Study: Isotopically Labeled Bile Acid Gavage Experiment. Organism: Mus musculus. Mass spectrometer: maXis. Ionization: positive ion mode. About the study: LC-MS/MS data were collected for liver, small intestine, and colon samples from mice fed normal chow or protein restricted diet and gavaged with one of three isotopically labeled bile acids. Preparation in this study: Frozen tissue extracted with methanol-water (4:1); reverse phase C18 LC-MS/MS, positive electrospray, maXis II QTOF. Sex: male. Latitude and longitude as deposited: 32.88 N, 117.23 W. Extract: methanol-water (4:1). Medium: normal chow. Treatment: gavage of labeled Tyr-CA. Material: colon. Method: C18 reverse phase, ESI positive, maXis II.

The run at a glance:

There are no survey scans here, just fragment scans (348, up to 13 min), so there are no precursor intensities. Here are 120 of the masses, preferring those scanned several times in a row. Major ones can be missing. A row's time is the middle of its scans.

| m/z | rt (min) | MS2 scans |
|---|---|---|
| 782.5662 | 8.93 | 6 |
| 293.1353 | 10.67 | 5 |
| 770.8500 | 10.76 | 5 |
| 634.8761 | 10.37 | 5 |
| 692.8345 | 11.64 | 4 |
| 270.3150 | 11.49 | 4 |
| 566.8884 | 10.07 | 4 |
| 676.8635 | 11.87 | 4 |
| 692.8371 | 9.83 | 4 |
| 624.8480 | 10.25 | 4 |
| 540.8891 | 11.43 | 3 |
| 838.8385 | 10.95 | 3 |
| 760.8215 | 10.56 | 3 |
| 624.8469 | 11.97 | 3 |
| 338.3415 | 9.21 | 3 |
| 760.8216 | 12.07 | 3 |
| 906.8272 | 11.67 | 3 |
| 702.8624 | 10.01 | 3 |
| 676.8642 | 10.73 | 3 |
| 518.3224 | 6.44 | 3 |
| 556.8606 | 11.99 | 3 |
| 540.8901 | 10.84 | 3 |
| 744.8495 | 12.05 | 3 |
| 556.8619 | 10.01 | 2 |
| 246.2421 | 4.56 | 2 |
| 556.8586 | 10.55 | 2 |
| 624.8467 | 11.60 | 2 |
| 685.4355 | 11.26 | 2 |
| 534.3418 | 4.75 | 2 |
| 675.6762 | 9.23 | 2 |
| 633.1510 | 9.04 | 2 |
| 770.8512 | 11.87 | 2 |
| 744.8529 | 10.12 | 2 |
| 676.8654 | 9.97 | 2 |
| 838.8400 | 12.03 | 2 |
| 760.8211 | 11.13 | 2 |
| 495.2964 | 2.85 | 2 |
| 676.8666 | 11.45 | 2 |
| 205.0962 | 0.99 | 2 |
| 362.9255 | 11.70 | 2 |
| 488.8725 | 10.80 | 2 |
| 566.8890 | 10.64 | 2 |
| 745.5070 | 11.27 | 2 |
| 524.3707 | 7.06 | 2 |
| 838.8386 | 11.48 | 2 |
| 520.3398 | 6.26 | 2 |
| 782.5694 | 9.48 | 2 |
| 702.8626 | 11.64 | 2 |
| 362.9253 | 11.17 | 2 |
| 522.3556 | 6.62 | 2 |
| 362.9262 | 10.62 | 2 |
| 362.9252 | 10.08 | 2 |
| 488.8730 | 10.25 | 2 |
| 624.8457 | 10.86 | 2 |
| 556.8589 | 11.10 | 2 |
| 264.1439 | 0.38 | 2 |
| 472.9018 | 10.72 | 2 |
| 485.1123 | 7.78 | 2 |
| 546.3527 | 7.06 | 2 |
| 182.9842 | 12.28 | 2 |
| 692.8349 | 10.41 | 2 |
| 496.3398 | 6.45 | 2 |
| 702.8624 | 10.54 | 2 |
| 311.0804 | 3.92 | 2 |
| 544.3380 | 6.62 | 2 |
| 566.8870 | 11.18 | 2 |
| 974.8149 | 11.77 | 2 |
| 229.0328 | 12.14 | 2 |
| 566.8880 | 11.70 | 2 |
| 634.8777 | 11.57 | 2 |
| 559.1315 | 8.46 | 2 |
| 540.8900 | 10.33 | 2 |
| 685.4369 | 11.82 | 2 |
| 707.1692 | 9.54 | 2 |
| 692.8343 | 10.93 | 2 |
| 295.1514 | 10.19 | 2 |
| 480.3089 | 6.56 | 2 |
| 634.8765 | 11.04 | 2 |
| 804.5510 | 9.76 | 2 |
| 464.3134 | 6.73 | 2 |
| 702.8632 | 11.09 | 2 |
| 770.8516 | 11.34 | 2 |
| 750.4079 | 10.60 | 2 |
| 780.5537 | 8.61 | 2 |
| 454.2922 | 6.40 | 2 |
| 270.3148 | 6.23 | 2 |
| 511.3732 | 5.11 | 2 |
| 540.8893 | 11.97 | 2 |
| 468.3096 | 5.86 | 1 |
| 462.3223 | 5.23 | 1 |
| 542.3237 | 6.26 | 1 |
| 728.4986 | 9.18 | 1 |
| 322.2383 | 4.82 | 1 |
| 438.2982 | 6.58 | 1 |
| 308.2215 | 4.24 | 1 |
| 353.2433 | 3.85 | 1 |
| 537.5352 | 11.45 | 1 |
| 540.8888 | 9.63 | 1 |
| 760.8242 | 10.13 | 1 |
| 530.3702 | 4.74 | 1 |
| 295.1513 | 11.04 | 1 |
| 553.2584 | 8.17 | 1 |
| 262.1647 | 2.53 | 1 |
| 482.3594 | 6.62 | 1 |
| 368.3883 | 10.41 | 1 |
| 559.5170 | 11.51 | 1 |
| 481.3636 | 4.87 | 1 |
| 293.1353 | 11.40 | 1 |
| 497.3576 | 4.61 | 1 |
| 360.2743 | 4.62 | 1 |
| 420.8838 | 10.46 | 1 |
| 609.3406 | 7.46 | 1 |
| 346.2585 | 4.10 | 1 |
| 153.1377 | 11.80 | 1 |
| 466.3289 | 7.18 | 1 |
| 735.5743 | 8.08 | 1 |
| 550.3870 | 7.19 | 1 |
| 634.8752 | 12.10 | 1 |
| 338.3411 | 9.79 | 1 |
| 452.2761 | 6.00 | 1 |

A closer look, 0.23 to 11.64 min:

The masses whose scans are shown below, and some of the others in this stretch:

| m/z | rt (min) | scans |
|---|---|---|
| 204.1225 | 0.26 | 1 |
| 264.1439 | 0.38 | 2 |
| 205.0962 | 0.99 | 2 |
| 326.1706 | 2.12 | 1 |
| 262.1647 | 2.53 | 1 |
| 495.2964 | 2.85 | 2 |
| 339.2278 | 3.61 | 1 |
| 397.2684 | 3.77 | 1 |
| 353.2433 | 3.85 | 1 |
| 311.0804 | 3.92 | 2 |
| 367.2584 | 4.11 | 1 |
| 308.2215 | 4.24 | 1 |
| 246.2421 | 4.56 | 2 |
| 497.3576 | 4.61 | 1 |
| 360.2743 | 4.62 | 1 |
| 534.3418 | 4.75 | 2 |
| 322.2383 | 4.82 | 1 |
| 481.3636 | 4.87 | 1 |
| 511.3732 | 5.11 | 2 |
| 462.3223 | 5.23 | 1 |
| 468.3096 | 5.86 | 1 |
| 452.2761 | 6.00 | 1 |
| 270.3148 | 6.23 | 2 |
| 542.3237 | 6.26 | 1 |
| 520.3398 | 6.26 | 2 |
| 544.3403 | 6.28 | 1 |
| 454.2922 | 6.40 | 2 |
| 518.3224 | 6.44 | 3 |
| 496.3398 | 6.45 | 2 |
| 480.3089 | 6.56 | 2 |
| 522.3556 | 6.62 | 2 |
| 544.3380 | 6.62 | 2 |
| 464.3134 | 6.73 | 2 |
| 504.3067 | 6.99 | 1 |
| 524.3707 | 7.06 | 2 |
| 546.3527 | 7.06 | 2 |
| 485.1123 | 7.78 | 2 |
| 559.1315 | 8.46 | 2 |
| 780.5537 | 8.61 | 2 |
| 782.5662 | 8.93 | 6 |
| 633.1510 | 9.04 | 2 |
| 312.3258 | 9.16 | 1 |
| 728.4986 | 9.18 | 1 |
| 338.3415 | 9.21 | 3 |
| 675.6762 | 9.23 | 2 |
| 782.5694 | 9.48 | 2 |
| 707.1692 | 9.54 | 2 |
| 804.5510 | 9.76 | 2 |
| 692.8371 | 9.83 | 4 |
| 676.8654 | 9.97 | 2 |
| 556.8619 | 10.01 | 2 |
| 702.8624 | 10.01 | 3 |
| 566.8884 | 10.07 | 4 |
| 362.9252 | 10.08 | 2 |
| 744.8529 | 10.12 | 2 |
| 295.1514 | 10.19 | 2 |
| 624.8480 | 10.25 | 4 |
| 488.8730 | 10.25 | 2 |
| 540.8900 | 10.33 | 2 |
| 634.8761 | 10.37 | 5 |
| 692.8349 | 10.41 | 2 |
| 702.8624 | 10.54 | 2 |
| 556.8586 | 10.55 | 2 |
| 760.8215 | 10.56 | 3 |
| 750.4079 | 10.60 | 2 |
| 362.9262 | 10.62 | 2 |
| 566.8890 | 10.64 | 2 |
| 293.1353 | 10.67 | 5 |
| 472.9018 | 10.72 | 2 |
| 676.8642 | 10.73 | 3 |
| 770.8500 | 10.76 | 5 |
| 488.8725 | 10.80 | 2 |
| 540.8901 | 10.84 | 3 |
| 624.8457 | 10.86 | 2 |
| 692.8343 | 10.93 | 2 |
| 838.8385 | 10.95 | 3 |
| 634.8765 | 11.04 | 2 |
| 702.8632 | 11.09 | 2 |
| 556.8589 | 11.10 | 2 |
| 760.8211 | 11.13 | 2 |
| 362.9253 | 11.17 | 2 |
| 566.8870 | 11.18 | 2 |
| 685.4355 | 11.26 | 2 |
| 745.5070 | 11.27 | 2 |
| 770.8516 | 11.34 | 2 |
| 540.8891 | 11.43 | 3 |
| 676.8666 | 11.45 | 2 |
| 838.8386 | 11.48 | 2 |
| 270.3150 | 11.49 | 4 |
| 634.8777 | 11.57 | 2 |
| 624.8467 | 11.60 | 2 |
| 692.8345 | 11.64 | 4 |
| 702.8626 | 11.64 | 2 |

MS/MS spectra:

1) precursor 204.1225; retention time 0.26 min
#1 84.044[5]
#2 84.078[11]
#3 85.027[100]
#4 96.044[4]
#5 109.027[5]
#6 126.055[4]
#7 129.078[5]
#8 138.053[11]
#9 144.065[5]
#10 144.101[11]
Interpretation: Composition C9H18NO4+; not identified further. Estimated probability 1.00.
Assigned peaks: 144.101: C7H14NO2+ (loss of C2H4O2); 144.065: C6H10NO3+ (loss of C3H8O); 138.053: C7H8NO2+; 126.055: C6H8NO2+; 109.027: C6H5O2+; 96.044: C5H6NO+; 85.027: C4H5O2+; 84.044: C4H6NO+

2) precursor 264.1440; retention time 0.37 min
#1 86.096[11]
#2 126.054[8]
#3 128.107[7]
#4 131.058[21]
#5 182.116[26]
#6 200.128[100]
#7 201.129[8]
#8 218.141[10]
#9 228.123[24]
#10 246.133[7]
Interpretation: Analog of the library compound (CC(C)(C)C(N)C(=O)OCC(=O)C(O)C(O)C(O)CO); mass difference -30.0106, -CH2O. 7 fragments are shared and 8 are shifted. Likely C11H21NO6, observed as [M+H]+. The scaffold is a hypothesis.
Assigned peaks: 246.133: C11H20NO5+ (loss of H2O); 228.123: C11H18NO4+ (loss of 2 H2O); 200.128: C10H18NO3+ (loss of CH2O2 + H2O); 182.116: C10H16NO2+; 128.107: C7H14NO+; 126.054: C6H8NO2+; 86.096: C5H12N+

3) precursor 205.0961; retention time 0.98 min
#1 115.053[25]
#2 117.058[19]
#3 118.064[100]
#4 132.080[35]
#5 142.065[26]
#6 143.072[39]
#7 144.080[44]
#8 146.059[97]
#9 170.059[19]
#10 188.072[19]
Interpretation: [M+H]+ of Tryptophan (C11H12N2O2); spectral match. NC(Cc1c[nH]c2ccccc12)C(=O)O.
Assigned peaks: 170.059: C11H8NO+ (loss of H2O + NH3); 146.059: C9H8NO+ (loss of C2H5NO); 144.080: C10H10N+ (loss of CH3NO2); 143.072: C10H9N+•; 142.065: C10H8N+ (loss of CH5NO2); 132.080: C9H10N+ (loss of C2H3NO2); 118.064: C8H8N+ (loss of C3H5NO2); 115.053: C9H7+ (loss of C2H6N2O2)

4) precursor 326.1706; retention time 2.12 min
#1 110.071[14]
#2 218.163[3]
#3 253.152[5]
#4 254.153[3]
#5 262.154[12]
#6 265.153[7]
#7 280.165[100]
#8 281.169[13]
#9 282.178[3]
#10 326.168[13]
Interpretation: C15H24N3O5+; most likely C15H23N3O5 as [M+H]+. No structure assigned. Estimated probability 0.81.
Assigned peaks: 326.168: precursor; 280.165: C14H22N3O3+ (loss of CH2O2); 265.153: C14H21N2O3+ (loss of CH3NO2); 262.154: C14H20N3O2+ (loss of CH2O2 + H2O); 253.152: C13H21N2O3+ (loss of C2H3NO2); 110.071: C5H8N3+
Candidates for C15H23N3O5 [M+H]+, with the chance of each: O=C(O)CCCCCCCC(=O)NC(Cc1cnc[nH]1)C(=O)O (in silico) 20%; not listed 80%

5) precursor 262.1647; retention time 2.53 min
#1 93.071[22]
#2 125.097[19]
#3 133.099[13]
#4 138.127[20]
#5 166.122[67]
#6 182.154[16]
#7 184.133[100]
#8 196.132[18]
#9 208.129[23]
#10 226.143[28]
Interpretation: C12H24NO5+; most likely C12H23NO5 as [M+H]+. No structure assigned. Estimated probability 0.95.
Assigned peaks: 226.143: C12H20NO3+ (loss of 2 H2O); 196.132: C11H18NO2+; 184.133: C10H18NO2+ (loss of C2H6O3); 166.122: C10H16NO+; 138.127: C9H16N+

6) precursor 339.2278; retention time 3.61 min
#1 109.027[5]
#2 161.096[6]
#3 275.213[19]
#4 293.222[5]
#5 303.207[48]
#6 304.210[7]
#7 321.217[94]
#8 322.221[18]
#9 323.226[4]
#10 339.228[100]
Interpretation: C18H31N2O4+; most likely C18H30N2O4 as [M+H]+. No structure assigned. Estimated probability 0.86.
Assigned peaks: 339.228: precursor; 321.217: C18H29N2O3+ (loss of H2O); 293.222: C17H29N2O2+ (loss of CH2O2); 161.096: C11H13O+; 109.027: C6H5O2+

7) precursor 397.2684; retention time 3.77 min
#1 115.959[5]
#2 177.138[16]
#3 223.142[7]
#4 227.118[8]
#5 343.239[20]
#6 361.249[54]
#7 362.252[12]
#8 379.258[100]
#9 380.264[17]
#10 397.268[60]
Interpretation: Composition C21H37N2O5+; not identified further. Estimated probability 0.93.
Assigned peaks: 397.268: precursor; 379.258: C21H35N2O4+ (loss of H2O); 361.249: C21H33N2O3+ (loss of 2 H2O); 223.142: C12H19N2O2+; 177.138: C11H17N2+

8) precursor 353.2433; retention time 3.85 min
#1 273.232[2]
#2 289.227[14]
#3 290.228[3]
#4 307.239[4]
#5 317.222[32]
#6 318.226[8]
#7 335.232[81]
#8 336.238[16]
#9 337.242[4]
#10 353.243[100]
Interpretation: C19H33N2O4+; most likely C19H32N2O4 as [M+H]+. No structure assigned. Estimated probability 0.96.
Assigned peaks: 353.243: precursor; 335.232: C19H31N2O3+ (loss of H2O); 317.222: C19H29N2O2+ (loss of 2 H2O); 289.227: C18H29N2O+ (loss of CH2O2 + H2O)

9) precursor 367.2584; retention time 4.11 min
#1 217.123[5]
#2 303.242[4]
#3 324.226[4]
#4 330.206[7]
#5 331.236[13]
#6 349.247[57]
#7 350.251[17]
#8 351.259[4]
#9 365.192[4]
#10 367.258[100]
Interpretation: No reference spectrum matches. Ranked ion formulas (unconfirmed): C20H35N2O4+, score 0.90; C18H40O5P+, score 0.09. The first would be C20H34N2O4 as [M+H]+. Assuming C20H35N2O4+: fragments: 349.247 C20H33N2O3+, 331.236 C20H31N2O2+, 303.242 C19H31N2O+. Losses from the precursor: H2O to 349.247, 2 H2O to 331.236.

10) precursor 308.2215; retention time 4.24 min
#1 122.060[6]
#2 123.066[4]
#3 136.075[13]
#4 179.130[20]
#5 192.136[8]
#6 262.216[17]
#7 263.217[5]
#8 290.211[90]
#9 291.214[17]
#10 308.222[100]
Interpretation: C18H30NO3+; most likely C18H29NO3 as [M+H]+. No structure assigned. Estimated probability 1.00.
Assigned peaks: 308.222: precursor; 290.211: C18H28NO2+ (loss of H2O); 262.216: C17H28NO+ (loss of CH2O2); 192.136: C12H18NO+; 179.130: C11H17NO+•; 136.075: C8H10NO+; 122.060: C7H8NO+

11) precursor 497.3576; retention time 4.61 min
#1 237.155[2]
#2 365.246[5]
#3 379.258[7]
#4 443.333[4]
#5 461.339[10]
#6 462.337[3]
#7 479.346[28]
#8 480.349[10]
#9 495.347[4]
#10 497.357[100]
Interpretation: Ion formula probably C27H49N2O6+. Estimated probability 0.62.
Assigned peaks: 497.357: precursor; 479.346: C27H47N2O5+ (loss of H2O); 443.333: C25H47O6+ (loss of C2H2N2); 379.258: C21H35N2O4+; 365.246: C25H33O2+

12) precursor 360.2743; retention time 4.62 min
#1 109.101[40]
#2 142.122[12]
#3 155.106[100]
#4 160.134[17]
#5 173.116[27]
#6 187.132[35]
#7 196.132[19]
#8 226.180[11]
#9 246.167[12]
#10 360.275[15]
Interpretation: Composition C19H38NO5+; not identified further. Estimated probability 0.97.
Assigned peaks: 360.275: precursor; 226.180: C13H24NO2+; 196.132: C11H18NO2+; 187.132: C10H19O3+; 173.116: C9H17O3+; 155.106: C9H15O2+; 142.122: C8H16NO+; 109.101: C8H13+

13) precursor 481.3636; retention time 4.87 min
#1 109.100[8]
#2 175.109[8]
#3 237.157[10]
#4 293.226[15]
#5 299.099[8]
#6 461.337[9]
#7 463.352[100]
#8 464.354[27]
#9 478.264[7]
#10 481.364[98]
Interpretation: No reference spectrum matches. Ranked ion formulas (unconfirmed): C27H49N2O5+, score 0.82. The first would be C27H48N2O5 as [M+H]+. Assuming C27H49N2O5+: peaks explained: 463.352 C27H47N2O4+, 109.100 C8H13+. Losses from the precursor: H2O to 463.352.

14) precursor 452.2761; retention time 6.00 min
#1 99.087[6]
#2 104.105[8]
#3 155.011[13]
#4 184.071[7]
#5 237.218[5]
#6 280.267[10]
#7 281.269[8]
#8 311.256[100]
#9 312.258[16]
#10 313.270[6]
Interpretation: Composition C21H43NO7P+; not identified further. Estimated probability 0.99.
Assigned peaks: 313.270: C19H37O3+; 311.256: C19H35O3+

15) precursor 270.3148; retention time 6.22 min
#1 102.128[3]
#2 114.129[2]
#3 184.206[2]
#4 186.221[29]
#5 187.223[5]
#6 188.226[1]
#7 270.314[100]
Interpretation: Composition C18H40N+; not identified further. Possibly formed in the source. Estimated probability 1.00.
Assigned peaks: 270.314: precursor; 186.221: C12H28N+ (loss of C6H12); 184.206: C12H26N+ (loss of C6H14); 102.128: C6H16N+

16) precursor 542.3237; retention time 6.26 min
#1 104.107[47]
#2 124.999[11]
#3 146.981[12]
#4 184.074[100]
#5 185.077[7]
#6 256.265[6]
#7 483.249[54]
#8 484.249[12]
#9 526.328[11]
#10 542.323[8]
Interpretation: Composition C26H50NNaO7P+; not identified further. Estimated probability 0.97.
Assigned peaks: 542.323: precursor; 146.981: C2H5NaO4P+; 104.107: C5H14NO+

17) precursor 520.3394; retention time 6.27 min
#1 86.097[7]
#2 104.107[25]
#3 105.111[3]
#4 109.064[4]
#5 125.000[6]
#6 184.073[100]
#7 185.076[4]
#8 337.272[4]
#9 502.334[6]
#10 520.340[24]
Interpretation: Lipid: LPC 18:2 (C26H50NO7P, [M+H]+). The chain is known only by its carbons and double bonds.
Assigned peaks: 520.340: precursor; 184.073: C5H15NO4P+; 125.000: C2H6O4P+; 104.107: C5H14NO+

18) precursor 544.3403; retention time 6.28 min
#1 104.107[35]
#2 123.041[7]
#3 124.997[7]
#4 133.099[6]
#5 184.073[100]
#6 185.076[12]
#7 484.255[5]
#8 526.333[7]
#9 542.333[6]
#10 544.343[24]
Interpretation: [M+H]+ of LPC 20:4, C28H50NO7P (rule-based lipid annotation).
Assigned peaks: 544.343: precursor; 184.073: C5H15NO4P+; 104.107: C5H14NO+

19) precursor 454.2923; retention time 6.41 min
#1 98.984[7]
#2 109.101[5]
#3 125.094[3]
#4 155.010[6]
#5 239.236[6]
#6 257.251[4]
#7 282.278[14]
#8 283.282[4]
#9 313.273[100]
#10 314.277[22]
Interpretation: Level 3: LPE 16:0 | C21H44NO7P | [M+H]+.
Assigned peaks: 313.273: C19H37O3+; 282.278: C18H36NO+; 239.236: C16H31O+; 155.010: C3H8O5P+; 109.101: C8H13+; 98.984: H4O4P+

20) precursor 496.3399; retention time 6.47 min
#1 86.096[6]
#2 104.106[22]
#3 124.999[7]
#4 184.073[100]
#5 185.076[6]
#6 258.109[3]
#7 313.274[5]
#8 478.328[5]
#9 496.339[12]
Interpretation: lysophosphatidylcholine; LPC 16:0; C24H50NO7P; [M+H]+.
Assigned peaks: 496.339: precursor; 478.328: C24H49NO6P+ (loss of H2O); 184.073: C5H15NO4P+; 124.999: C2H6O4P+; 104.106: C5H14NO+; 86.096: C5H12N+

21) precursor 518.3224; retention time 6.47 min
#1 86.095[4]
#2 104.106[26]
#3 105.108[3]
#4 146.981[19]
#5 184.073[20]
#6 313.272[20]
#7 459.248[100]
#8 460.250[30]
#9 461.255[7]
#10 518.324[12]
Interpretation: Appears at about the same time as scan 20, and together they fit one molecule, C24H50NO7P, as [M+H]+ there and [M+Na]+ here. C24H50NO7P, [M+Na]+: LPC 16:0 or an isomer (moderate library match).
Assigned peaks: 518.324: precursor; 459.248: C21H41NaO7P+ (loss of C3H9N); 313.272: C19H37O3+; 146.981: C2H5NaO4P+; 104.106: C5H14NO+

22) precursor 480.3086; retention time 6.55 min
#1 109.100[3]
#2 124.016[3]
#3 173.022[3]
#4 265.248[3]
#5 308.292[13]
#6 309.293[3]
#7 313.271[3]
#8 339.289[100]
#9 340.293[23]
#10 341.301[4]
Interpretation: [M+H]+ of LPE 18:1, C23H46NO7P (rule-based lipid annotation).
Assigned peaks: 339.289: C21H39O3+; 308.292: C20H38NO+

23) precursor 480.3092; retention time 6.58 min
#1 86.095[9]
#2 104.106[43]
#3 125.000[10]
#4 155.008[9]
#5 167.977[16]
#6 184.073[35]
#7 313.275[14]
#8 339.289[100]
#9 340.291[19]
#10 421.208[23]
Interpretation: Composition C23H47NO7P+; not identified further. Estimated probability 1.00. Class: Glycerophospholipids.
Assigned peaks: 339.289: C21H39O3+; 313.275: C22H35N+•; 184.073: C5H15NO4P+; 125.000: C2H6O4P+; 104.106: C5H14NO+; 86.095: C5H12N+

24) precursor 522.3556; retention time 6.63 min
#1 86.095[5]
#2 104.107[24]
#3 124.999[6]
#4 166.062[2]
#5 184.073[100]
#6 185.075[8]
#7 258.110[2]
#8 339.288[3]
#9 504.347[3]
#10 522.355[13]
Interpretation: Fragments are those of a lysophosphatidylcholine. Mass fits LPC 18:1, C26H52NO7P, as [M+H]+.
Assigned peaks: 522.355: precursor; 184.073: C5H15NO4P+; 124.999: C2H6O4P+; 104.107: C5H14NO+; 86.095: C5H12N+

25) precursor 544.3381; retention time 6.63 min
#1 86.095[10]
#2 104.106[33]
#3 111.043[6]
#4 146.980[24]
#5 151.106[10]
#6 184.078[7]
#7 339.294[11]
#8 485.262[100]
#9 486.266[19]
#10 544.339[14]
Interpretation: Elutes with scan 24, and the two masses fit one molecule, C26H52NO7P, as [M+H]+ there and [M+Na]+ here. The ion is then C26H52NNaO7P+.
Assigned peaks: 544.339: precursor; 485.262: C23H43NaO7P+ (loss of C3H9N); 146.980: C2H5NaO4P+; 111.043: C6H7O2+; 104.106: C5H14NO+

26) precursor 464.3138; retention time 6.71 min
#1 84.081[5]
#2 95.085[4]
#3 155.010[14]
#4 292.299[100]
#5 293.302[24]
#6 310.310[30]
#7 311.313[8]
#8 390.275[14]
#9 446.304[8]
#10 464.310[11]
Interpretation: C23H47NO6P+; most likely C23H46NO6P as [M+H]+. No structure assigned. Estimated probability 0.99. Class: Glycerophospholipids.
Assigned peaks: 464.310: precursor; 390.275: C20H41NO4P+ (loss of C3H6O2); 310.310: C20H40NO+; 292.299: C20H38N+; 155.010: C3H8O5P+; 95.085: C7H11+; 84.081: C5H10N+
Candidates for C23H46NO6P [M+H]+, with the chance of each: CCCCCC=CCC=CCCCCCCCCNCCOP(=O)(O)OCC(O)CO (in silico) 14%; not listed 86%

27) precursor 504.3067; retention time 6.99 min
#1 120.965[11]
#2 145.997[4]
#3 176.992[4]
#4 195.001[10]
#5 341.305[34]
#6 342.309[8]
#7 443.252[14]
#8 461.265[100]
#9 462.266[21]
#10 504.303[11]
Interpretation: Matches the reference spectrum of LPE 18:0: C23H48NO7P, ion [M+Na]+. Branching and the place of the chain on the backbone are not determined.
Assigned peaks: 504.303: precursor; 443.252: C21H41NaO6P+ (loss of C2H7NO); 341.305: C21H41O3+; 195.001: C3H9NaO6P+; 176.992: C3H7NaO5P+; 145.997: C2H6NNaO3P+

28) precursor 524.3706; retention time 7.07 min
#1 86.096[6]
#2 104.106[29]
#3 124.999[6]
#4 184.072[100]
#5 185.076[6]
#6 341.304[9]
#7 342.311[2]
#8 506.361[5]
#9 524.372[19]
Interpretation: lysophosphatidylcholine; LPC 18:0; C26H54NO7P; [M+H]+.
Assigned peaks: 524.372: precursor; 341.304: C21H41O3+; 184.072: C5H15NO4P+; 124.999: C2H6O4P+; 104.106: C5H14NO+; 86.096: C5H12N+

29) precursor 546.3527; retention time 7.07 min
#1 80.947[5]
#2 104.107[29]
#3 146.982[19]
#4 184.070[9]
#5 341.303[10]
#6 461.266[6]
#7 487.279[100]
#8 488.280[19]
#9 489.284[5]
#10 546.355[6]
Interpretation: Appears at about the same time as scan 28, and the two masses fit one molecule, C26H54NO7P, as [M+H]+ there and [M+Na]+ here. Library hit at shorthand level: LPC 18:0 | C26H54NO7P | [M+Na]+.
Assigned peaks: 546.355: precursor; 487.279: C23H45NaO7P+ (loss of C3H9N); 341.303: C21H41O3+; 146.982: C2H5NaO4P+; 104.107: C5H14NO+

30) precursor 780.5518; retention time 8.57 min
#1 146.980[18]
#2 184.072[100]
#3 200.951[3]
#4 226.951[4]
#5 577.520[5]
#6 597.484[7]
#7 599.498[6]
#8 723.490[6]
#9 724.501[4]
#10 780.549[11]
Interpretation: Lipid PC 36:5 (C44H78NO8P, [M+H]+); chains and positions are not fixed. Estimated probability 0.95.
Assigned peaks: 780.549: precursor; 723.490: C41H72O8P+ (loss of C3H7N); 599.498: C39H67O4+; 184.072: C5H15NO4P+

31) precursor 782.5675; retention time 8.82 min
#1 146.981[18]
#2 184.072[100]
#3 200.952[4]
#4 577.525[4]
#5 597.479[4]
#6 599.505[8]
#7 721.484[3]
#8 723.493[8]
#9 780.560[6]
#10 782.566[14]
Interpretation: Composition C42H82NNaO8P+; not identified further. Estimated probability 0.97.
Assigned peaks: 723.493: C39H73NaO8P+ (loss of C3H9N); 146.981: C2H5NaO4P+

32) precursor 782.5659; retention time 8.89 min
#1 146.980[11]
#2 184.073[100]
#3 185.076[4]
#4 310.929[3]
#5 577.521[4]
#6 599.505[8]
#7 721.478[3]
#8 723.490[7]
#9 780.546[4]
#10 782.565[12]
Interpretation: Composition C42H82NNaO8P+; not identified further. Estimated probability 0.97. Class: Glycerophospholipids.
Assigned peaks: 782.565: precursor; 723.490: C39H73NaO8P+ (loss of C3H9N); 146.980: C2H5NaO4P+

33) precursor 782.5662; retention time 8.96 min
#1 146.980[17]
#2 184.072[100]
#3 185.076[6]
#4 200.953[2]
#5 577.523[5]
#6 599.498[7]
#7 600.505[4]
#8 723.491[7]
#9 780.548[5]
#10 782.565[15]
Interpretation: Composition C42H82NNaO8P+; not identified further. Estimated probability 0.97.
Assigned peaks: 782.565: precursor; 723.491: C39H73NaO8P+ (loss of C3H9N); 146.980: C2H5NaO4P+

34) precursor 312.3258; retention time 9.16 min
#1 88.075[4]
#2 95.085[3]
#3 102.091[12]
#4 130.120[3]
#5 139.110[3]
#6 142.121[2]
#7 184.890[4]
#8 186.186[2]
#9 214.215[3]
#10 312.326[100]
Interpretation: C20H42NO+; most likely C20H41NO as [M+H]+. No structure assigned. Estimated probability 0.97.
Assigned peaks: 312.326: precursor; 214.215: C13H28NO+ (loss of C7H14); 142.121: C8H16NO+; 139.110: C9H15O+; 102.091: C5H12NO+; 95.085: C7H11+; 88.075: C4H10NO+

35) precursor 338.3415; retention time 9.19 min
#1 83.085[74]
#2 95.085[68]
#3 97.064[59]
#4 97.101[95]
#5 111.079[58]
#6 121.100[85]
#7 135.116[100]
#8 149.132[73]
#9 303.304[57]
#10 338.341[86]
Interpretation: Composition C22H44NO+; not identified further. Estimated probability 1.00. Class: Fatty Acyls.
Assigned peaks: 338.341: precursor; 303.304: C22H39+ (loss of H2O + NH3); 149.132: C11H17+; 135.116: C10H15+; 121.100: C9H13+; 111.079: C7H11O+; 97.101: C7H13+; 97.064: C6H9O+; 95.085: C7H11+; 83.085: C6H11+

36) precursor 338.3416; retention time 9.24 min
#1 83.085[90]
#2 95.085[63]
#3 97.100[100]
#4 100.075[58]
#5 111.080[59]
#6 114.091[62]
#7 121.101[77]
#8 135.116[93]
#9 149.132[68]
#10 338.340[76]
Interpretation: Composition C22H44NO+; not identified further. Estimated probability 1.00.
Assigned peaks: 338.340: precursor; 149.132: C11H17+; 135.116: C10H15+; 121.101: C9H13+; 114.091: C6H12NO+; 111.080: C7H11O+; 100.075: C5H10NO+; 97.100: C7H13+; 95.085: C7H11+; 83.085: C6H11+

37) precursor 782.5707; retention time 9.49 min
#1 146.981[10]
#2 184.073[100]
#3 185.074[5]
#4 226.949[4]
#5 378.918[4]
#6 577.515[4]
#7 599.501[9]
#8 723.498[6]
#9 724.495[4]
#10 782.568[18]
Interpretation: Composition C42H82NNaO8P+; not identified further. Estimated probability 0.97. Class: Glycerophospholipids.
Assigned peaks: 782.568: precursor; 146.981: C2H5NaO4P+

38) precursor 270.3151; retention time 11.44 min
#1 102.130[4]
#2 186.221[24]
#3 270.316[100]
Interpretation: Composition C18H40N+; not identified further. Estimated probability 1.00. Class: Organonitrogen compounds.
Assigned peaks: 270.316: precursor; 186.221: C12H28N+ (loss of C6H12)

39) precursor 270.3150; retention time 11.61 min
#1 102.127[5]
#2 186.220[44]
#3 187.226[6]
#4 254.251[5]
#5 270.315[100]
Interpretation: Composition C18H40N+; not identified further. Estimated probability 1.00.
Assigned peaks: 270.315: precursor; 186.220: C12H28N+ (loss of C6H12); 102.127: C6H16N+

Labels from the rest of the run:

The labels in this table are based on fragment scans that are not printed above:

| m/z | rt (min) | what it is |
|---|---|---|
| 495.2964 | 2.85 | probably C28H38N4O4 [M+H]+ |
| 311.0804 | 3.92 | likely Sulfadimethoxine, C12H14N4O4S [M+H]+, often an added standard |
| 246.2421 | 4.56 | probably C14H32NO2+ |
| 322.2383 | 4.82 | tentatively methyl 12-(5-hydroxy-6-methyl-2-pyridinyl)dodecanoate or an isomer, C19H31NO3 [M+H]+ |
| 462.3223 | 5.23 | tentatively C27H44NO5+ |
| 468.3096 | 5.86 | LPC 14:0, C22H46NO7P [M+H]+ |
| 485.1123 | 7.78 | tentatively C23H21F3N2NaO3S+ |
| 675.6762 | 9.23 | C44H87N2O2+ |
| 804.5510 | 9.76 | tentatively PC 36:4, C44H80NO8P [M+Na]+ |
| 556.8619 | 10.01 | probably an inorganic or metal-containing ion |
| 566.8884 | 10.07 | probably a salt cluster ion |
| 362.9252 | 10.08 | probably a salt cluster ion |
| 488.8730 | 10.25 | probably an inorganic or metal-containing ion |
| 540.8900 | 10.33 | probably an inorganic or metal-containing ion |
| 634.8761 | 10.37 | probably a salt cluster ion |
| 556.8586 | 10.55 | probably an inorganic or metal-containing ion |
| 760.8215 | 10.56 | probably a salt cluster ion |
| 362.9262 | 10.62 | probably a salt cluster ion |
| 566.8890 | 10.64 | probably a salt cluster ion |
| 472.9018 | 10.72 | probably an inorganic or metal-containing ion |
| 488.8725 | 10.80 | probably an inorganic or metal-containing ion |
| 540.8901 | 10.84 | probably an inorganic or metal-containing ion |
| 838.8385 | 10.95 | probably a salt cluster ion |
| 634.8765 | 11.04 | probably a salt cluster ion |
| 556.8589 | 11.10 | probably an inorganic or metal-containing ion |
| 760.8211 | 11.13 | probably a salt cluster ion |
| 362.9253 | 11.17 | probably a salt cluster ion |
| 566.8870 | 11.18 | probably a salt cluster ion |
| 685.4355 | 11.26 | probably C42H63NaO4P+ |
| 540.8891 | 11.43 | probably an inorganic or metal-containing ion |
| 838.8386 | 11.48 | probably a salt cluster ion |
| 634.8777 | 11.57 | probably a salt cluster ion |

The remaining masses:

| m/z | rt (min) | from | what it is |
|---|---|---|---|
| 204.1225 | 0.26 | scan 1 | C9H18NO4+ |
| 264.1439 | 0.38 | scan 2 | probably C11H21NO6 [M+H]+ |
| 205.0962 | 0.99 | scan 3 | putatively Tryptophan, C11H12N2O2 [M+H]+ |
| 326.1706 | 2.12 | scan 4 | probably C15H23N3O5 [M+H]+ |
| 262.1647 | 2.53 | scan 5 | probably C12H23NO5 [M+H]+ |
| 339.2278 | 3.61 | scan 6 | probably C18H30N2O4 [M+H]+ |
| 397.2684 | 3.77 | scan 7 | C21H37N2O5+ |
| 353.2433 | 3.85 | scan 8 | probably C19H32N2O4 [M+H]+ |
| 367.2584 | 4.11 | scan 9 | unlabelled |
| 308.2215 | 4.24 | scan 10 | probably C18H29NO3 [M+H]+ |
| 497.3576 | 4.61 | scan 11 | tentatively C27H49N2O6+ |
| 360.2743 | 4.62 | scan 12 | C19H38NO5+ |
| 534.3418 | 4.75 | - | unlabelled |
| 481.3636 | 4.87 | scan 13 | unlabelled |
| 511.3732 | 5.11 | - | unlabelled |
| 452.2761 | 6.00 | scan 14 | C21H43NO7P+ |
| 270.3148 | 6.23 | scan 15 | C18H40N+ |
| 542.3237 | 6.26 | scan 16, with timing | probably [M+Na]+ of the molecule that gives 520.3398 (LPC 18:2) |
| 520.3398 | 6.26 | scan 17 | LPC 18:2, C26H50NO7P [M+H]+ |
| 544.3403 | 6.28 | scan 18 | LPC 20:4, C28H50NO7P [M+H]+ |
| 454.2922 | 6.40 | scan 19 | LPE 16:0, C21H44NO7P [M+H]+ |
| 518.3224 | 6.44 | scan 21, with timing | probably [M+Na]+ of the molecule that gives 496.3398 (LPC 16:0) |
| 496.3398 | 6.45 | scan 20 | LPC 16:0, C24H50NO7P [M+H]+ |
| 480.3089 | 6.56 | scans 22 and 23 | LPE 18:1, C23H46NO7P [M+H]+ |
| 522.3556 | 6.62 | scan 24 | LPC 18:1, C26H52NO7P [M+H]+ |
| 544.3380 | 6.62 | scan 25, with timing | probably [M+Na]+ of the molecule that gives 522.3556 (LPC 18:1) |
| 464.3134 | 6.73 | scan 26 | probably C23H46NO6P [M+H]+ |
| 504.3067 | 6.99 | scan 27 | putatively LPE 18:0, C23H48NO7P [M+Na]+ |
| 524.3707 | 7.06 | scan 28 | LPC 18:0, C26H54NO7P [M+H]+ |
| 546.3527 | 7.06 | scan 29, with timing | probably [M+Na]+ of the molecule that gives 524.3707 (LPC 18:0) |
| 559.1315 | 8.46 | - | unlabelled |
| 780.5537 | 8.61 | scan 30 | PC 36:5, C44H78NO8P [M+H]+ |
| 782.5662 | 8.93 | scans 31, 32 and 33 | C42H82NNaO8P+ |
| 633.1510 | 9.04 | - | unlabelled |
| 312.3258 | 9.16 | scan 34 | probably C20H41NO [M+H]+ |
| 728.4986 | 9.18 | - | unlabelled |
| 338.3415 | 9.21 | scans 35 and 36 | C22H44NO+ |
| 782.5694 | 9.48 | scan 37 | C42H82NNaO8P+ |
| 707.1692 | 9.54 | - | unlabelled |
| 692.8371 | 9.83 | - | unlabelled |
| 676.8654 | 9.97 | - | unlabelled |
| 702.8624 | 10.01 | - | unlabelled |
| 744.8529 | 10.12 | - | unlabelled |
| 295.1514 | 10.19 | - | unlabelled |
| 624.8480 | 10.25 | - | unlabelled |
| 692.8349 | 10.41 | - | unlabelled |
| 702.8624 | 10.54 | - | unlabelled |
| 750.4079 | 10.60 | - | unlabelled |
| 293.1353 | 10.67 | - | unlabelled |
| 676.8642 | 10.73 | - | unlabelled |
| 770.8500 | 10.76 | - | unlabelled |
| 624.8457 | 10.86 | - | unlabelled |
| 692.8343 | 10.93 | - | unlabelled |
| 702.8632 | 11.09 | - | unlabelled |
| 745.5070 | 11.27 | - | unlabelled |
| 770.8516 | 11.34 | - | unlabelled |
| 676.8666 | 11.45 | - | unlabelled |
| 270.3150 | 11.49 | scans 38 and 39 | C18H40N+ |
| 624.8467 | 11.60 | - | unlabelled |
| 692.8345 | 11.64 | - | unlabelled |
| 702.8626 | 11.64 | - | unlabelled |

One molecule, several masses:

- At 6.26 min, 2 masses probably come from one molecule, LPC 18:2 (C26H50NO7P): 520.3398 [M+H]+ and 542.3237 [M+Na]+.
- At 6.45 min, 2 masses probably come from one molecule, LPC 16:0 (C24H50NO7P): 496.3398 [M+H]+ and 518.3224 [M+Na]+.
- At 6.62 min, 2 masses probably come from one molecule, LPC 18:1 (C26H52NO7P): 522.3556 [M+H]+ and 544.3380 [M+Na]+.
- At 7.06 min, 2 masses probably come from one molecule, LPC 18:0 (C26H54NO7P): 524.3707 [M+H]+ and 546.3527 [M+Na]+.